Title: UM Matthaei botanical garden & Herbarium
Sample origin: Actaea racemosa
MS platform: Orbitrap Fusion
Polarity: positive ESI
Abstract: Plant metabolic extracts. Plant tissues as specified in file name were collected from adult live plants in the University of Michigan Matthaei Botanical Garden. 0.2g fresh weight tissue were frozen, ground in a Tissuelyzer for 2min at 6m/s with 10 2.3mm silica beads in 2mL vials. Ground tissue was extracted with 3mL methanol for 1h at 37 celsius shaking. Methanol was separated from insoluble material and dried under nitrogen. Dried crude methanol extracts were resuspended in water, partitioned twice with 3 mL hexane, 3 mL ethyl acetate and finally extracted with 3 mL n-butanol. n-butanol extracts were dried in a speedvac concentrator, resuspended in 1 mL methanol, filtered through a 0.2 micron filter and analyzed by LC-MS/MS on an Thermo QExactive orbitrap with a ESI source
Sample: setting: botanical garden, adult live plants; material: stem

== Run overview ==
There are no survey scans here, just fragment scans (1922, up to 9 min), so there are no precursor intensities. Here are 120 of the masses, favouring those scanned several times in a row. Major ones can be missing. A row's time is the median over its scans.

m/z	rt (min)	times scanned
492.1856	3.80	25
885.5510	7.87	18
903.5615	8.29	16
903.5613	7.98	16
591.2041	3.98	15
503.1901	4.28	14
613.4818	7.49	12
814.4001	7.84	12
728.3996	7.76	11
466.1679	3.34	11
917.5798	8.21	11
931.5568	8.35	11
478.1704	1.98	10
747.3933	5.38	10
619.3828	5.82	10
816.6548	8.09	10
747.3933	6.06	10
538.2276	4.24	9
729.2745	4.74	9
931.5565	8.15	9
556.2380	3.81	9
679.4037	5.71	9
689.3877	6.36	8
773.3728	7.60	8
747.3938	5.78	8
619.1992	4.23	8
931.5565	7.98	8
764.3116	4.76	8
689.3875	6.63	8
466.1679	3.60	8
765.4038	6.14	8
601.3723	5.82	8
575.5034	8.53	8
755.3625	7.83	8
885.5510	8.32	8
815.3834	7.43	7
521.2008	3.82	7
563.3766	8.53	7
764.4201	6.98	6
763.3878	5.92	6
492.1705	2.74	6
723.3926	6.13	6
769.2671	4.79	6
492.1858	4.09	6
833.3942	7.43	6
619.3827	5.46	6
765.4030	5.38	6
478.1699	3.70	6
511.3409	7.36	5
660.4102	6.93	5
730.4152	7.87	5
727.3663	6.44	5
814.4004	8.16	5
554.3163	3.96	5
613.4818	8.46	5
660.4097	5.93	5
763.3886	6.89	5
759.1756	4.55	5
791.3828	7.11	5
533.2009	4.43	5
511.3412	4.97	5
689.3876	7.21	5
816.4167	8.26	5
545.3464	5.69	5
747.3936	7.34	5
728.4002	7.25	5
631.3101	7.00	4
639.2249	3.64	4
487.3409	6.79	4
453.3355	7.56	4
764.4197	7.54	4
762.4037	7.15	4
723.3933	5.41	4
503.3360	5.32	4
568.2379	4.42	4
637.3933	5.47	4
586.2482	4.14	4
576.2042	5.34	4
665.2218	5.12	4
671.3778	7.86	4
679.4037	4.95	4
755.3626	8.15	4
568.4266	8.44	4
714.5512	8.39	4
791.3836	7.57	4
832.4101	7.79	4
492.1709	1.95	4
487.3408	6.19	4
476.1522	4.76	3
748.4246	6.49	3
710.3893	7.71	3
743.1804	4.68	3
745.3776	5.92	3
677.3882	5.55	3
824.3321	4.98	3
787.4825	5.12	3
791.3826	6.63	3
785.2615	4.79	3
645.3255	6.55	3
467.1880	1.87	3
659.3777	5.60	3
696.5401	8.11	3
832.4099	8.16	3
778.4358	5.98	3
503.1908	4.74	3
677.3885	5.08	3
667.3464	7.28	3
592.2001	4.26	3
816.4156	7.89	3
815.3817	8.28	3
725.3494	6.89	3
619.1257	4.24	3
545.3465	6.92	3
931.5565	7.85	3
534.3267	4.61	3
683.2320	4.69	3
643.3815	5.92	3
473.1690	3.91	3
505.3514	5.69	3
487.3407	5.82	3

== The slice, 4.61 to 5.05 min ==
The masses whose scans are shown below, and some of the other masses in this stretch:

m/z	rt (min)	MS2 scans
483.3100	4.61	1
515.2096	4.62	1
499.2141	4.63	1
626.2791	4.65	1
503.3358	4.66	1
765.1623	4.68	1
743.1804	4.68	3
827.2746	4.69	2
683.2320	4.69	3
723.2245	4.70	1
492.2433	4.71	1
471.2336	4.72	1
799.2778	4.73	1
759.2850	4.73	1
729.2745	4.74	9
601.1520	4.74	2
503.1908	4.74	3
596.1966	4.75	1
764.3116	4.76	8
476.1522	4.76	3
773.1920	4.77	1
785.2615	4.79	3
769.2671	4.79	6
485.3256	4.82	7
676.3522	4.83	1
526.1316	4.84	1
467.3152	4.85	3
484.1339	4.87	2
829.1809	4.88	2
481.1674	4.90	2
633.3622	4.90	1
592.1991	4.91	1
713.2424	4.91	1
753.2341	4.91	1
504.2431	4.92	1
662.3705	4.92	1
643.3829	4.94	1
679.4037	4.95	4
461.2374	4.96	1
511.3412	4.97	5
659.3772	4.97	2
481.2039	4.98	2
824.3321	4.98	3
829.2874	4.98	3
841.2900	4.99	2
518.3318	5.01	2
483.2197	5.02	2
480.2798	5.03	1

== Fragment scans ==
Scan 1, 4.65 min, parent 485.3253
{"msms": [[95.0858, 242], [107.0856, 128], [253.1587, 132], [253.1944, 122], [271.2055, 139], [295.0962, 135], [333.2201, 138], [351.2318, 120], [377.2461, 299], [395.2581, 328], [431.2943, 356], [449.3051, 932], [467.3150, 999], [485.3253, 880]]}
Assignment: Composition C30H45O5+; not identified further.
Peaks:
  95.0858 = C7H11+
  107.0856 = C8H11+
  253.1587 = C18H21O+
  253.1944 = C19H25+
  271.2055 = C19H27O+
  351.2318 = C24H31O2+
  395.2581 = C26H35O3+ (C4H10O2 lost)
  431.2943 = C30H39O2+ (3 H2O lost)
  449.3051 = C30H41O3+ (2 H2O lost)
  467.3150 = C30H43O4+ (H2O lost)
  485.3253 = C30H45O5+ (precursor)

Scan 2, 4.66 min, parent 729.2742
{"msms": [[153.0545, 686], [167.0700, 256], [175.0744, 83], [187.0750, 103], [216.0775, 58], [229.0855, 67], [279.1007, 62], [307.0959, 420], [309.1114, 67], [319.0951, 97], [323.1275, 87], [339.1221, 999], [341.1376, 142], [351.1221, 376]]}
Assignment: Composition C37H45O15+; not identified further.
Peaks:
  153.0545 = C8H9O3+
  167.0700 = C9H11O3+
  187.0750 = C12H11O2+
  229.0855 = C14H13O3+
  279.1007 = C18H15O3+
  307.0959 = C19H15O4+
  309.1114 = C19H17O4+
  323.1275 = C20H19O4+
  339.1221 = C20H19O5+
  341.1376 = C20H21O5+
  351.1221 = C21H19O5+

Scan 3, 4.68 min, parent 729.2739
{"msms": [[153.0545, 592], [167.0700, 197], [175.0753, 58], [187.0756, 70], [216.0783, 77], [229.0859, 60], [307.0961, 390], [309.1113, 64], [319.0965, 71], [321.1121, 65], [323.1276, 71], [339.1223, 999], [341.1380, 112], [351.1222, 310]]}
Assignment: Composition C37H45O15+; not identified further.
Peaks:
  153.0545 = C8H9O3+
  167.0700 = C9H11O3+
  175.0753 = C11H11O2+
  187.0756 = C12H11O2+
  229.0859 = C14H13O3+
  307.0961 = C19H15O4+
  309.1113 = C19H17O4+
  319.0965 = C20H15O4+
  321.1121 = C20H17O4+
  323.1276 = C20H19O4+
  339.1223 = C20H19O5+
  341.1380 = C20H21O5+
  351.1222 = C21H19O5+

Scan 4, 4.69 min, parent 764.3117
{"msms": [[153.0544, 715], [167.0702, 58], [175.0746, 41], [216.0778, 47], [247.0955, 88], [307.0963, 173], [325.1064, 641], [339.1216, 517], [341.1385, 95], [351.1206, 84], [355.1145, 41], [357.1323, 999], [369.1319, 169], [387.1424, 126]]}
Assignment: C37H50NO16+; most likely C37H46O16 as [M+NH4]+. No structure assigned. Class: 2-arylbenzofuran flavonoids.
Structure candidates for C37H46O16 [M+NH4]+, most likely first:
  12% COc1cc(C(O)C(CO)Oc2c(OC)cc(C3Oc4c(OC)cc(C=CCO)cc4C3COC3OC(CO)C(O)C(O)C3O)cc2OC)ccc1O
  3% COc1cc(C(O)C(CO)Oc2c(OC)cc(C3Oc4c(OC)cc(C=CCO)cc4C3CO)cc2OC)ccc1OC1OC(CO)C(O)C(O)C1O (in silico)
  85% none of these
Peaks:
  153.0544 = C8H9O3+
  167.0702 = C9H11O3+
  175.0746 = C11H11O2+
  247.0955 = C14H15O4+
  307.0963 = C19H15O4+
  325.1064 = C19H17O5+
  339.1216 = C20H19O5+
  341.1385 = C20H21O5+
  357.1323 = C20H21O6+
  369.1319 = C21H21O6+
  387.1424 = C21H23O7+

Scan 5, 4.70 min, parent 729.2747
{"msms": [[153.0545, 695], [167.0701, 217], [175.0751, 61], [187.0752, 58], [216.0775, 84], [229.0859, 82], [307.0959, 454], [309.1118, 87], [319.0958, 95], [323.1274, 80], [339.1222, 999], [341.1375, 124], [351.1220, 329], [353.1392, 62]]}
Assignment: Appears at about the same time as scan 4, and together they fit one molecule, C37H46O16, as [M+NH4]+ there and [M+H-H2O]+ here. So this ion is probably C37H45O15+.
Peaks:
  153.0545 = C8H9O3+
  167.0701 = C9H11O3+
  175.0751 = C11H11O2+
  187.0752 = C12H11O2+
  229.0859 = C14H13O3+
  307.0959 = C19H15O4+
  309.1118 = C19H17O4+
  319.0958 = C20H15O4+
  323.1274 = C20H19O4+
  339.1222 = C20H19O5+
  341.1375 = C20H21O5+
  351.1220 = C21H19O5+
  353.1392 = C21H21O5+

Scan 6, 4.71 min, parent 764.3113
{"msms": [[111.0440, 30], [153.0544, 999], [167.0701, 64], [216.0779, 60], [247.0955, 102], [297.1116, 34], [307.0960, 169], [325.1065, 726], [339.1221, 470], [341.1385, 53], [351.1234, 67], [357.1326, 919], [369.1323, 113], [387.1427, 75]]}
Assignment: [M+NH4]+ of C37H46O16; a weak lead is COc1cc(C(O)C(CO)Oc2c(OC)cc(C3Oc4c(OC)cc(C=CCO)cc4C3COC3OC(CO)C(O)C(O)C3O)cc2OC)ccc1O or something close to it. Class: 2-arylbenzofuran flavonoids.
Structure candidates for C37H46O16 [M+NH4]+, most likely first:
  13% COc1cc(C(O)C(CO)Oc2c(OC)cc(C3Oc4c(OC)cc(C=CCO)cc4C3COC3OC(CO)C(O)C(O)C3O)cc2OC)ccc1O
  3% COc1cc(C(O)C(CO)Oc2c(OC)cc(C3Oc4c(OC)cc(C=CCO)cc4C3CO)cc2OC)ccc1OC1OC(CO)C(O)C(O)C1O (in silico)
  84% none of these
Peaks:
  153.0544 = C8H9O3+
  167.0701 = C9H11O3+
  247.0955 = C14H15O4+
  307.0960 = C19H15O4+
  325.1065 = C19H17O5+
  339.1221 = C20H19O5+
  341.1385 = C20H21O5+
  351.1234 = C21H19O5+
  357.1326 = C20H21O6+
  369.1323 = C21H21O6+
  387.1427 = C21H23O7+

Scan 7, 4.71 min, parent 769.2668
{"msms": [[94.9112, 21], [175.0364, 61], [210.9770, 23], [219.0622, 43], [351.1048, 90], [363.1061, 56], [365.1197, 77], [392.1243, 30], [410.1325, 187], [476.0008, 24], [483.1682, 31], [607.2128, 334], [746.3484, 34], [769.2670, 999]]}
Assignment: Appears at about the same time as scan 6, and the two masses fit one molecule, C37H46O16, as [M+NH4]+ there and [M+Na]+ here. So this ion is probably C37H46NaO16+.
Structure candidates for C37H46O16 [M+Na]+, most likely first:
  14% COc1cc(C2OCC3C(c4cc(OC)c(OC(CO)C(O)c5ccc(OC6OC(CO)C(O)C(O)C6O)c(OC)c5)c(OC)c4)OCC23)ccc1O (in silico)
  4% COc1cc(C2OC(c3cc(OC)c(OC(CO)C(O)c4ccc(OC5OC(CO)C(O)C(O)C5O)c(OC)c4)c(OC)c3)C3COCC23)ccc1O
  82% none of these
Peaks:
  175.0364 = C8H8NaO3+
  219.0622 = C10H12NaO4+
  351.1048 = C15H20NaO8+
  365.1197 = C16H22NaO8+
  483.1682 = C17H32NaO14+
  607.2128 = C31H36NaO11+
  769.2670 = C37H46NaO16+ (precursor)

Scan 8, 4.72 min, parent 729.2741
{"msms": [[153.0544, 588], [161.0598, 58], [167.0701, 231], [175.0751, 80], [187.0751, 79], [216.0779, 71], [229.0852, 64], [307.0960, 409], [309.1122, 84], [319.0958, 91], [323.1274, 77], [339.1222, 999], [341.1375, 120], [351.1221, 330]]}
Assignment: Appears at about the same time as scan 6, and the two masses fit one molecule, C37H46O16, as [M+NH4]+ there and [M+H-H2O]+ here. That would make the ion C37H45O15+.
Peaks:
  153.0544 = C8H9O3+
  161.0598 = C10H9O2+
  167.0701 = C9H11O3+
  175.0751 = C11H11O2+
  187.0751 = C12H11O2+
  229.0852 = C14H13O3+
  307.0960 = C19H15O4+
  309.1122 = C19H17O4+
  319.0958 = C20H15O4+
  323.1274 = C20H19O4+
  339.1222 = C20H19O5+
  341.1375 = C20H21O5+
  351.1221 = C21H19O5+

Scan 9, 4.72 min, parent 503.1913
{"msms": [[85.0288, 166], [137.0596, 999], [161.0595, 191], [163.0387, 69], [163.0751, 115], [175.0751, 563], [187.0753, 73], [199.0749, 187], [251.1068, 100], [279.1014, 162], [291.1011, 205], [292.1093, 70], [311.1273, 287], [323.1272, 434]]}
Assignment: Composition C26H31O10+; not identified further.
Peaks:
  85.0288 = C4H5O2+
  137.0596 = C8H9O2+
  161.0595 = C10H9O2+
  163.0387 = C9H7O3+
  163.0751 = C10H11O2+
  175.0751 = C11H11O2+
  187.0753 = C12H11O2+
  199.0749 = C13H11O2+
  251.1068 = C17H15O2+
  279.1014 = C18H15O3+
  291.1011 = C19H15O3+
  311.1273 = C19H19O4+
  323.1272 = C20H19O4+

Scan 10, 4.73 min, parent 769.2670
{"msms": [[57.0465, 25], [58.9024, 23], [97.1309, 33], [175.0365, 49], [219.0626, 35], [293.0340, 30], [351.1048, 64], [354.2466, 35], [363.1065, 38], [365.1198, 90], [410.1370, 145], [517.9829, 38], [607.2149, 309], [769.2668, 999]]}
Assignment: Appears at about the same time as scan 6, and the two masses fit one molecule, C37H46O16, as [M+NH4]+ there and [M+Na]+ here. That would make the ion C37H46NaO16+.
Structure candidates for C37H46O16 [M+Na]+, most likely first:
  14% COc1cc(C2OCC3C(c4cc(OC)c(OC(CO)C(O)c5ccc(OC6OC(CO)C(O)C(O)C6O)c(OC)c5)c(OC)c4)OCC23)ccc1O (in silico)
  4% COc1cc(C2OC(c3cc(OC)c(OC(CO)C(O)c4ccc(OC5OC(CO)C(O)C(O)C5O)c(OC)c4)c(OC)c3)C3COCC23)ccc1O
  82% none of these
Peaks:
  175.0365 = C8H8NaO3+
  219.0626 = C10H12NaO4+
  351.1048 = C15H20NaO8+
  365.1198 = C16H22NaO8+
  410.1370 = C23H22O7+•
  607.2149 = C31H36NaO11+
  769.2668 = C37H46NaO16+ (precursor)

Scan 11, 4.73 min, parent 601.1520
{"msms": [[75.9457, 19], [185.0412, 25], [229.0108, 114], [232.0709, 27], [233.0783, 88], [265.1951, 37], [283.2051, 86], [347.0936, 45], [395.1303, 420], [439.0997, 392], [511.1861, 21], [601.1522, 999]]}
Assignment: C27H30NaO14+; most likely C27H30O14 as [M+Na]+. No structure assigned.
Peaks:
  229.0108 = C10H6NaO5+
  233.0783 = C11H14NaO4+
  265.1951 = C20H25+
  283.2051 = C20H27O+
  439.0997 = C21H20NaO9+
  601.1522 = C27H30NaO14+ (precursor)

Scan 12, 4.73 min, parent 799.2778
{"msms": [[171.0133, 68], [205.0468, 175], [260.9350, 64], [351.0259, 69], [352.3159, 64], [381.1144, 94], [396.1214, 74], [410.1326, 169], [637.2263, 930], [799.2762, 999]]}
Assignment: C38H48NaO17+; most likely C38H48O17 as [M+Na]+. No structure assigned.
Structure candidates for C38H48O17 [M+Na]+, most likely first:
  6% COc1cc(C2Oc3c(OC)cc(C=CCO)cc3C2CO)cc(OC)c1OC(CO)C(O)c1cc(OC)c(OC2OC(CO)C(O)C(O)C2O)c(OC)c1 (in silico)
  5% COc1cc(C2OCC3C(c4cc(OC)c(OC(CO)C(O)c5cc(OC)c(OC6OC(CO)C(O)C(O)C6O)c(OC)c5)c(OC)c4)OCC23)ccc1O (in silico)
  89% none of these
Peaks:
  205.0468 = C9H10NaO4+
  637.2263 = C32H38NaO12+
  799.2762 = C38H48NaO17+ (precursor)

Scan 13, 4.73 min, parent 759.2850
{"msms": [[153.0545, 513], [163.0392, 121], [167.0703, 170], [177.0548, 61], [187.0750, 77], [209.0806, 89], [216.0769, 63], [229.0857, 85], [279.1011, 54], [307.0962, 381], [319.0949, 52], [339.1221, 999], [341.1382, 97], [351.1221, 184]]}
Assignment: Ion formula probably C38H47O16+.
Peaks:
  153.0545 = C8H9O3+
  163.0392 = C9H7O3+
  167.0703 = C9H11O3+
  177.0548 = C10H9O3+
  187.0750 = C12H11O2+
  209.0806 = C11H13O4+
  229.0857 = C14H13O3+
  279.1011 = C18H15O3+
  307.0962 = C19H15O4+
  339.1221 = C20H19O5+
  341.1382 = C20H21O5+
  351.1221 = C21H19O5+

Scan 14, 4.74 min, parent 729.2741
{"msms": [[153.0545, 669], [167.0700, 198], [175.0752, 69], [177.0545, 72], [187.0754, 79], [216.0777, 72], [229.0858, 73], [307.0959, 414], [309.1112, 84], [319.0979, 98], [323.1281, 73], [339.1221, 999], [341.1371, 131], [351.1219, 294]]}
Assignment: Comes out with scan 6, and together they fit one molecule, C37H46O16, as [M+NH4]+ there and [M+H-H2O]+ here. That would make the ion C37H45O15+.
Peaks:
  153.0545 = C8H9O3+
  167.0700 = C9H11O3+
  175.0752 = C11H11O2+
  177.0545 = C10H9O3+
  187.0754 = C12H11O2+
  229.0858 = C14H13O3+
  307.0959 = C19H15O4+
  309.1112 = C19H17O4+
  319.0979 = C20H15O4+
  323.1281 = C20H19O4+
  339.1221 = C20H19O5+
  341.1371 = C20H21O5+
  351.1219 = C21H19O5+

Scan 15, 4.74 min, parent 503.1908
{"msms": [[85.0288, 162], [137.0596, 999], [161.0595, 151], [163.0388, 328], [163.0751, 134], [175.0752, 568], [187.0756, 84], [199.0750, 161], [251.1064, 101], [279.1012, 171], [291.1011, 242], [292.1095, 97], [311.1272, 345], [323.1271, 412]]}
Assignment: Composition C26H31O10+; not identified further.
Peaks:
  85.0288 = C4H5O2+
  137.0596 = C8H9O2+
  161.0595 = C10H9O2+
  163.0388 = C9H7O3+
  163.0751 = C10H11O2+
  175.0752 = C11H11O2+
  187.0756 = C12H11O2+
  199.0750 = C13H11O2+
  251.1064 = C17H15O2+
  279.1012 = C18H15O3+
  291.1011 = C19H15O3+
  311.1272 = C19H19O4+
  323.1271 = C20H19O4+

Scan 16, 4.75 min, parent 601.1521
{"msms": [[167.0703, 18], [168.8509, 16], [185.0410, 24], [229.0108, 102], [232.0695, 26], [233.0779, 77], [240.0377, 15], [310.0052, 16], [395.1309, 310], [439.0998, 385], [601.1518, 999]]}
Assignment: C27H30NaO14+; most likely C27H30O14 as [M+Na]+. No structure assigned.
Peaks:
  167.0703 = C9H11O3+
  229.0108 = C10H6NaO5+
  233.0779 = C11H14NaO4+
  395.1309 = C17H24NaO9+
  439.0998 = C21H20NaO9+
  601.1518 = C27H30NaO14+ (precursor)

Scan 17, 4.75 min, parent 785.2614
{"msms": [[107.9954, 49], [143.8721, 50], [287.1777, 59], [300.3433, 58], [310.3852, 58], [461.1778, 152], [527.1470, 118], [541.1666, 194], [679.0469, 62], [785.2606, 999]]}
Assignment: C37H46NaO17+; most likely C37H46O17 as [M+Na]+. No structure assigned. Another ion of the same compound would help confirm this.
Peaks:
  461.1778 = C22H30NaO9+
  541.1666 = C26H30NaO11+
  785.2606 = C37H46NaO17+ (precursor)

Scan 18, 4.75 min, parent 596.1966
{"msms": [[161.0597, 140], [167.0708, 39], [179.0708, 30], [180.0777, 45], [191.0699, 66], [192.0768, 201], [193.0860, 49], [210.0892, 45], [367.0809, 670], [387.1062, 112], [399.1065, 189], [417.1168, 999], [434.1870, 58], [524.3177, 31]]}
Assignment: Comes out with scan 11, and together they fit one molecule, C27H30O14, as [M+Na]+ there and [M+NH4]+ here. So this ion is probably C27H34NO14+.
Peaks:
  161.0597 = C10H9O2+
  191.0699 = C11H11O3+
  193.0860 = C11H13O3+
  387.1062 = C20H19O8+
  399.1065 = C21H19O8+
  417.1168 = C21H21O9+

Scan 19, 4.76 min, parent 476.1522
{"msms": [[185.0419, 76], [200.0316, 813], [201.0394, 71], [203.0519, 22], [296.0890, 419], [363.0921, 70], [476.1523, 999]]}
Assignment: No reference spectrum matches. Ranked ion formulas (unconfirmed): C21H27NNaO10+ 0.63. If right, neutral C21H27NO10, [M+Na]+. Assuming C21H27NNaO10+: fragments: 296.0890 C15H15NNaO4+, 201.0394 C8H9O6+, 200.0316 C9H7NNaO3+, 185.0419 C6H10NaO5+. Mass differences fit C6H12O6 to 296.0890.

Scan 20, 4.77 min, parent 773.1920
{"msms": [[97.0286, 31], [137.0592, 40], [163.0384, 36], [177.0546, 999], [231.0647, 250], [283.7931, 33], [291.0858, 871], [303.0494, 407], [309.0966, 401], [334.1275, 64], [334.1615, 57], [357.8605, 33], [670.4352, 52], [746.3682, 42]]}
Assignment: C36H37O19+; most likely C36H36O19 as [M+H]+. No structure assigned. Class: Flavonoids.
Structure candidates for C36H36O19 [M+H]+, most likely first:
  16% COc1cc(C=CC(=O)OC2C(OCC3OC(Oc4c(-c5ccc(O)c(O)c5)oc5cc(O)cc(O)c5c4=O)C(O)C(O)C3O)OCC(O)C2O)ccc1O
  4% COc1cc(C=CC(=O)OCC2(O)COC(OC3C(Oc4c(-c5ccc(O)c(O)c5)oc5cc(O)cc(O)c5c4=O)OC(CO)C(O)C3O)C2O)ccc1O (in silico)
  80% none of these
Peaks:
  137.0592 = C8H9O2+
  177.0546 = C10H9O3+
  231.0647 = C13H11O4+
  291.0858 = C15H15O6+
  303.0494 = C15H11O7+
  309.0966 = C15H17O7+

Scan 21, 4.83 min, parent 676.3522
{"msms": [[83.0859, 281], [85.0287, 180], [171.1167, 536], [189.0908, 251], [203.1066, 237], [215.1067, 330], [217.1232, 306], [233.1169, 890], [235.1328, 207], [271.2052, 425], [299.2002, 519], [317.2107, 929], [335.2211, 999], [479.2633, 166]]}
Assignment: C32H54NO14+; most likely C32H50O14 as [M+NH4]+. No structure assigned.
Peaks:
  83.0859 = C6H11+
  85.0287 = C4H5O2+
  171.1167 = C13H15+
  189.0908 = C12H13O2+
  203.1066 = C13H15O2+
  215.1067 = C14H15O2+
  217.1232 = C14H17O2+
  233.1169 = C14H17O3+
  235.1328 = C14H19O3+
  271.2052 = C19H27O+
  299.2002 = C20H27O2+
  317.2107 = C20H29O3+
  335.2211 = C20H31O4+
  479.2633 = C26H39O8+

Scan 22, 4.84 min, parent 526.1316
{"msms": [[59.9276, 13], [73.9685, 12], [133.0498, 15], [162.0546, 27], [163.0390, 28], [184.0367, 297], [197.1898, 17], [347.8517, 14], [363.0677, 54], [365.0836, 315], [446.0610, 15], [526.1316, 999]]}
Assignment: Ion formula probably C24H25NNaO11+. Another ion of the same compound would help confirm this.
Peaks:
  133.0498 = C5H9O4+
  162.0546 = C9H8NO2+
  163.0390 = C9H7O3+
  184.0367 = C9H7NNaO2+
  363.0677 = C15H16NaO9+
  365.0836 = C15H18NaO9+
  526.1316 = C24H25NNaO11+ (precursor)

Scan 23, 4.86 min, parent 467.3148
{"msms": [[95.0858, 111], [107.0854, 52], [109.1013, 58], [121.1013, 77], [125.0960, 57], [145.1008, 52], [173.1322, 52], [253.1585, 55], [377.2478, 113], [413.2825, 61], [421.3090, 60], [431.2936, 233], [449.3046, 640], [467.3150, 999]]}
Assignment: Composition C30H43O4+; not identified further.
Peaks:
  95.0858 = C7H11+
  107.0854 = C8H11+
  109.1013 = C8H13+
  145.1008 = C11H13+
  173.1322 = C13H17+
  253.1585 = C18H21O+
  377.2478 = C26H33O2+ (C4H10O2 lost)
  413.2825 = C30H37O+ (3 H2O lost)
  421.3090 = C29H41O2+ (CH2O2 lost)
  431.2936 = C30H39O2+ (2 H2O lost)
  449.3046 = C30H41O3+ (H2O lost)
  467.3150 = C30H43O4+ (precursor)

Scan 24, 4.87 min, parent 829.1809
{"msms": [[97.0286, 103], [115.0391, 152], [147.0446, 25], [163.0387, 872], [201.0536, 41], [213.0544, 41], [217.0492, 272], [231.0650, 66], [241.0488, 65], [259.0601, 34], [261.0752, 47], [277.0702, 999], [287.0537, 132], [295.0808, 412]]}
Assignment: Composition C38H37O21+; not identified further. Class: Flavonoids.
Peaks:
  97.0286 = C5H5O2+
  115.0391 = C5H7O3+
  163.0387 = C9H7O3+
  213.0544 = C13H9O3+
  217.0492 = C12H9O4+
  231.0650 = C13H11O4+
  241.0488 = C14H9O4+
  261.0752 = C14H13O5+
  277.0702 = C14H13O6+
  295.0808 = C14H15O7+

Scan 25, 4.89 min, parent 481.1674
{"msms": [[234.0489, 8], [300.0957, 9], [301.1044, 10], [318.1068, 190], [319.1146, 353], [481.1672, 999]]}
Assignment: C21H30NaO11+; most likely C21H30O11 as [M+Na]+. No structure assigned.
Peaks:
  318.1068 = C15H19NaO6+•
  319.1146 = C15H20NaO6+
  481.1672 = C21H30NaO11+ (precursor)

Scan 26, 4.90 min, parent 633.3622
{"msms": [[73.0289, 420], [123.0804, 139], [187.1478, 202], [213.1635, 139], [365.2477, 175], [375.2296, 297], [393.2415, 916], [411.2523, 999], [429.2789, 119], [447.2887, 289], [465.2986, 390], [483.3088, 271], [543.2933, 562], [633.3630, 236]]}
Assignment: Composition C35H53O10+; not identified further.
Structure candidates for C35H52O10 [M+H]+, most likely first:
  16% CC1CC2OC3(OC2C(C)(C)O)C(O)C2(C)C4=CCC5C(C)(C)C(OC6OCC(O)C(O)C6O)CCC56CC46CC(=O)C2(C)C13 (in silico)
  84% none of these
Peaks:
  73.0289 = C3H5O2+
  123.0804 = C8H11O+
  187.1478 = C14H19+
  213.1635 = C16H21+
  365.2477 = C25H33O2+
  393.2415 = C26H33O3+
  411.2523 = C26H35O4+
  465.2986 = C30H41O4+
  483.3088 = C30H43O5+
  543.2933 = C31H43O8+ (C4H10O2 lost)
  633.3630 = C35H53O10+ (precursor)

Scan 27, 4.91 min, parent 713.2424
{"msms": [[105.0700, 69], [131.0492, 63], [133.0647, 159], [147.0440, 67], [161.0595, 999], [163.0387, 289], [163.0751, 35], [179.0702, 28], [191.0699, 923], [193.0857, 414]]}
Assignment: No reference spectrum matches. Ranked ion formulas (unconfirmed): C36H41O15+ 0.44; C34H42NaO15+ 0.12. By mass alone: 105.0700 C8H9+.

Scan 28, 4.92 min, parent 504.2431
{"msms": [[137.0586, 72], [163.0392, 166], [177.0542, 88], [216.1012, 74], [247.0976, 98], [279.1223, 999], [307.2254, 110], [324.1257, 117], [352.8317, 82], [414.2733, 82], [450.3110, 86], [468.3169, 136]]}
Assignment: C23H38NO11+; most likely C23H34O11 as [M+NH4]+. No structure assigned. A better scan would help confirm this.
Peaks:
  163.0392 = C9H7O3+
  177.0542 = C10H9O3+
  216.1012 = C13H14NO2+
  247.0976 = C14H15O4+
  279.1223 = C15H19O5+

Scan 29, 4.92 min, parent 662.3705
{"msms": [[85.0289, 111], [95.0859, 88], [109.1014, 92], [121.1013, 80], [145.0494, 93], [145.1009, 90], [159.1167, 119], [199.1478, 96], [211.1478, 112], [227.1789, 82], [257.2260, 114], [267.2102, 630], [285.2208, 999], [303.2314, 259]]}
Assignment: C32H56NO13+; most likely C32H52O13 as [M+NH4]+. No structure assigned.
Peaks:
  85.0289 = C4H5O2+
  95.0859 = C7H11+
  109.1014 = C8H13+
  145.0494 = C6H9O4+
  145.1009 = C11H13+
  159.1167 = C12H15+
  199.1478 = C15H19+
  211.1478 = C16H19+
  227.1789 = C17H23+
  257.2260 = C19H29+
  267.2102 = C20H27+
  285.2208 = C20H29O+
  303.2314 = C20H31O2+

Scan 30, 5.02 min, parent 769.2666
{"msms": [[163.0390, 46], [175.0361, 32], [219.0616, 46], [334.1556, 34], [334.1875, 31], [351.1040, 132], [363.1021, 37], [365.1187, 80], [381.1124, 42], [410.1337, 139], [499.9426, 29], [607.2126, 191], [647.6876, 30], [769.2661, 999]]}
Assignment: This mass peaks at the same time as that of scan 6, and together they fit one molecule, C37H46O16, as [M+NH4]+ there and [M+Na]+ here. That would make the ion C37H46NaO16+.
Structure candidates for C37H46O16 [M+Na]+, most likely first:
  14% COc1cc(C2OCC3C(c4cc(OC)c(OC(CO)C(O)c5ccc(OC6OC(CO)C(O)C(O)C6O)c(OC)c5)c(OC)c4)OCC23)ccc1O (in silico)
  4% COc1cc(C2OC(c3cc(OC)c(OC(CO)C(O)c4ccc(OC5OC(CO)C(O)C(O)C5O)c(OC)c4)c(OC)c3)C3COCC23)ccc1O
  82% none of these
Peaks:
  163.0390 = C9H7O3+
  175.0361 = C8H8NaO3+
  351.1040 = C15H20NaO8+
  363.1021 = C25H15O3+
  365.1187 = C25H17O3+
  381.1124 = C25H17O4+
  410.1337 = C21H23NaO7+•
  607.2126 = C31H36NaO11+
  769.2661 = C37H46NaO16+ (precursor)

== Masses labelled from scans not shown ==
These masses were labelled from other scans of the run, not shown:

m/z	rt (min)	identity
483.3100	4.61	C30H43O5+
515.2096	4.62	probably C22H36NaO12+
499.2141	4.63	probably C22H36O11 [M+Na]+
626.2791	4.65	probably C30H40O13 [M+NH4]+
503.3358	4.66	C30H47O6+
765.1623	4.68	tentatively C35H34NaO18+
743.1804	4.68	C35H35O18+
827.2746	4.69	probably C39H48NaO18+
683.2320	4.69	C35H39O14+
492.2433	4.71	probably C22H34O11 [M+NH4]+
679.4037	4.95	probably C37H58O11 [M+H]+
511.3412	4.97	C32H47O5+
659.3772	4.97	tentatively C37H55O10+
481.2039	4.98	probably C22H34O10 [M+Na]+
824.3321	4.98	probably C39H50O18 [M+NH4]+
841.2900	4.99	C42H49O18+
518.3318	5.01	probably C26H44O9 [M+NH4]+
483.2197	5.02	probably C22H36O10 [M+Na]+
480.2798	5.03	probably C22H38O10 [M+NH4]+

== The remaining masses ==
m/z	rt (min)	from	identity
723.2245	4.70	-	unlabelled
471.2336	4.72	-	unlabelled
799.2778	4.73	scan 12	probably C38H48O17 [M+Na]+
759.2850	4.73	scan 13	tentatively C38H47O16+
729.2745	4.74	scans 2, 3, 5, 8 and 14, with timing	probably [M+H-H2O]+ of the molecule that gives 764.3116 (C37H46O16)
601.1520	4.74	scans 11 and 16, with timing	probably [M+Na]+ of the molecule that gives 596.1966 (C27H30O14)
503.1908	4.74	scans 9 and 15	C26H31O10+
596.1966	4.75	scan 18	probably C27H30O14 [M+NH4]+
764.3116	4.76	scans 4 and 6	tentatively COc1cc(C(O)C(CO)Oc2c(OC)cc(C3Oc4c(OC)cc(C=CCO)cc4C3COC3OC(CO)C(O)C(O)C3O)cc2OC)ccc1O or an isomer, C37H46O16 [M+NH4]+
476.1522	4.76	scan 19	unlabelled
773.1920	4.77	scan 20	probably C36H36O19 [M+H]+
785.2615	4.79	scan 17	probably C37H46O17 [M+Na]+
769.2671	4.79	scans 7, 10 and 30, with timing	probably [M+Na]+ of the molecule that gives 764.3116 (C37H46O16)
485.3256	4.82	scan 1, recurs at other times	C30H45O5+ (perhaps background, or a peak's tail)
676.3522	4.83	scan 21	probably C32H50O14 [M+NH4]+
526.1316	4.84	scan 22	tentatively C24H25NNaO11+
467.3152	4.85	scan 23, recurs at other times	C30H43O4+ (perhaps background, or a peak's tail)
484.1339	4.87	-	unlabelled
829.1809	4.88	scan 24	C38H37O21+
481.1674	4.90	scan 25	probably C21H30O11 [M+Na]+
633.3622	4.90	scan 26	C35H53O10+
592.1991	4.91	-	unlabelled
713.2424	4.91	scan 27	unlabelled
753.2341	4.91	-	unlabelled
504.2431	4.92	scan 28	probably C23H34O11 [M+NH4]+
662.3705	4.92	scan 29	probably C32H52O13 [M+NH4]+
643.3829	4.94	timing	probably [M+H-2H2O]+ of the molecule that gives 679.4037 (C37H58O11)
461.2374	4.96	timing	probably [M+H]+ of the molecule that gives 483.2197 (C22H36O10)
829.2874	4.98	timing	probably [M+Na]+ of the molecule that gives 824.3321 (C39H50O18)

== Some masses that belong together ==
- At 4.75 min, 2 masses probably come from one molecule, C27H30O14: 596.1966 [M+NH4]+ and 601.1520 [M+Na]+.
- At 4.76 min, 3 masses probably come from one molecule, tentatively COc1cc(C(O)C(CO)Oc2c(OC)cc(C3Oc4c(OC)cc(C=CCO)cc4C3COC3OC(CO)C(O)C(O)C3O)cc2OC)ccc1O or an isomer (C37H46O16): 764.3116 [M+NH4]+, 769.2671 [M+Na]+ and 729.2745 [M+H-H2O]+.
- At 4.95 min, 2 masses probably come from one molecule, C37H58O11: 679.4037 [M+H]+ and 643.3829 [M+H-2H2O]+.
- At 4.98 min, 2 masses probably come from one molecule, C39H50O18: 824.3321 [M+NH4]+ and 829.2874 [M+Na]+.
- At 5.02 min, 2 masses probably come from one molecule, C22H36O10: 483.2197 [M+Na]+ and 461.2374 [M+H]+.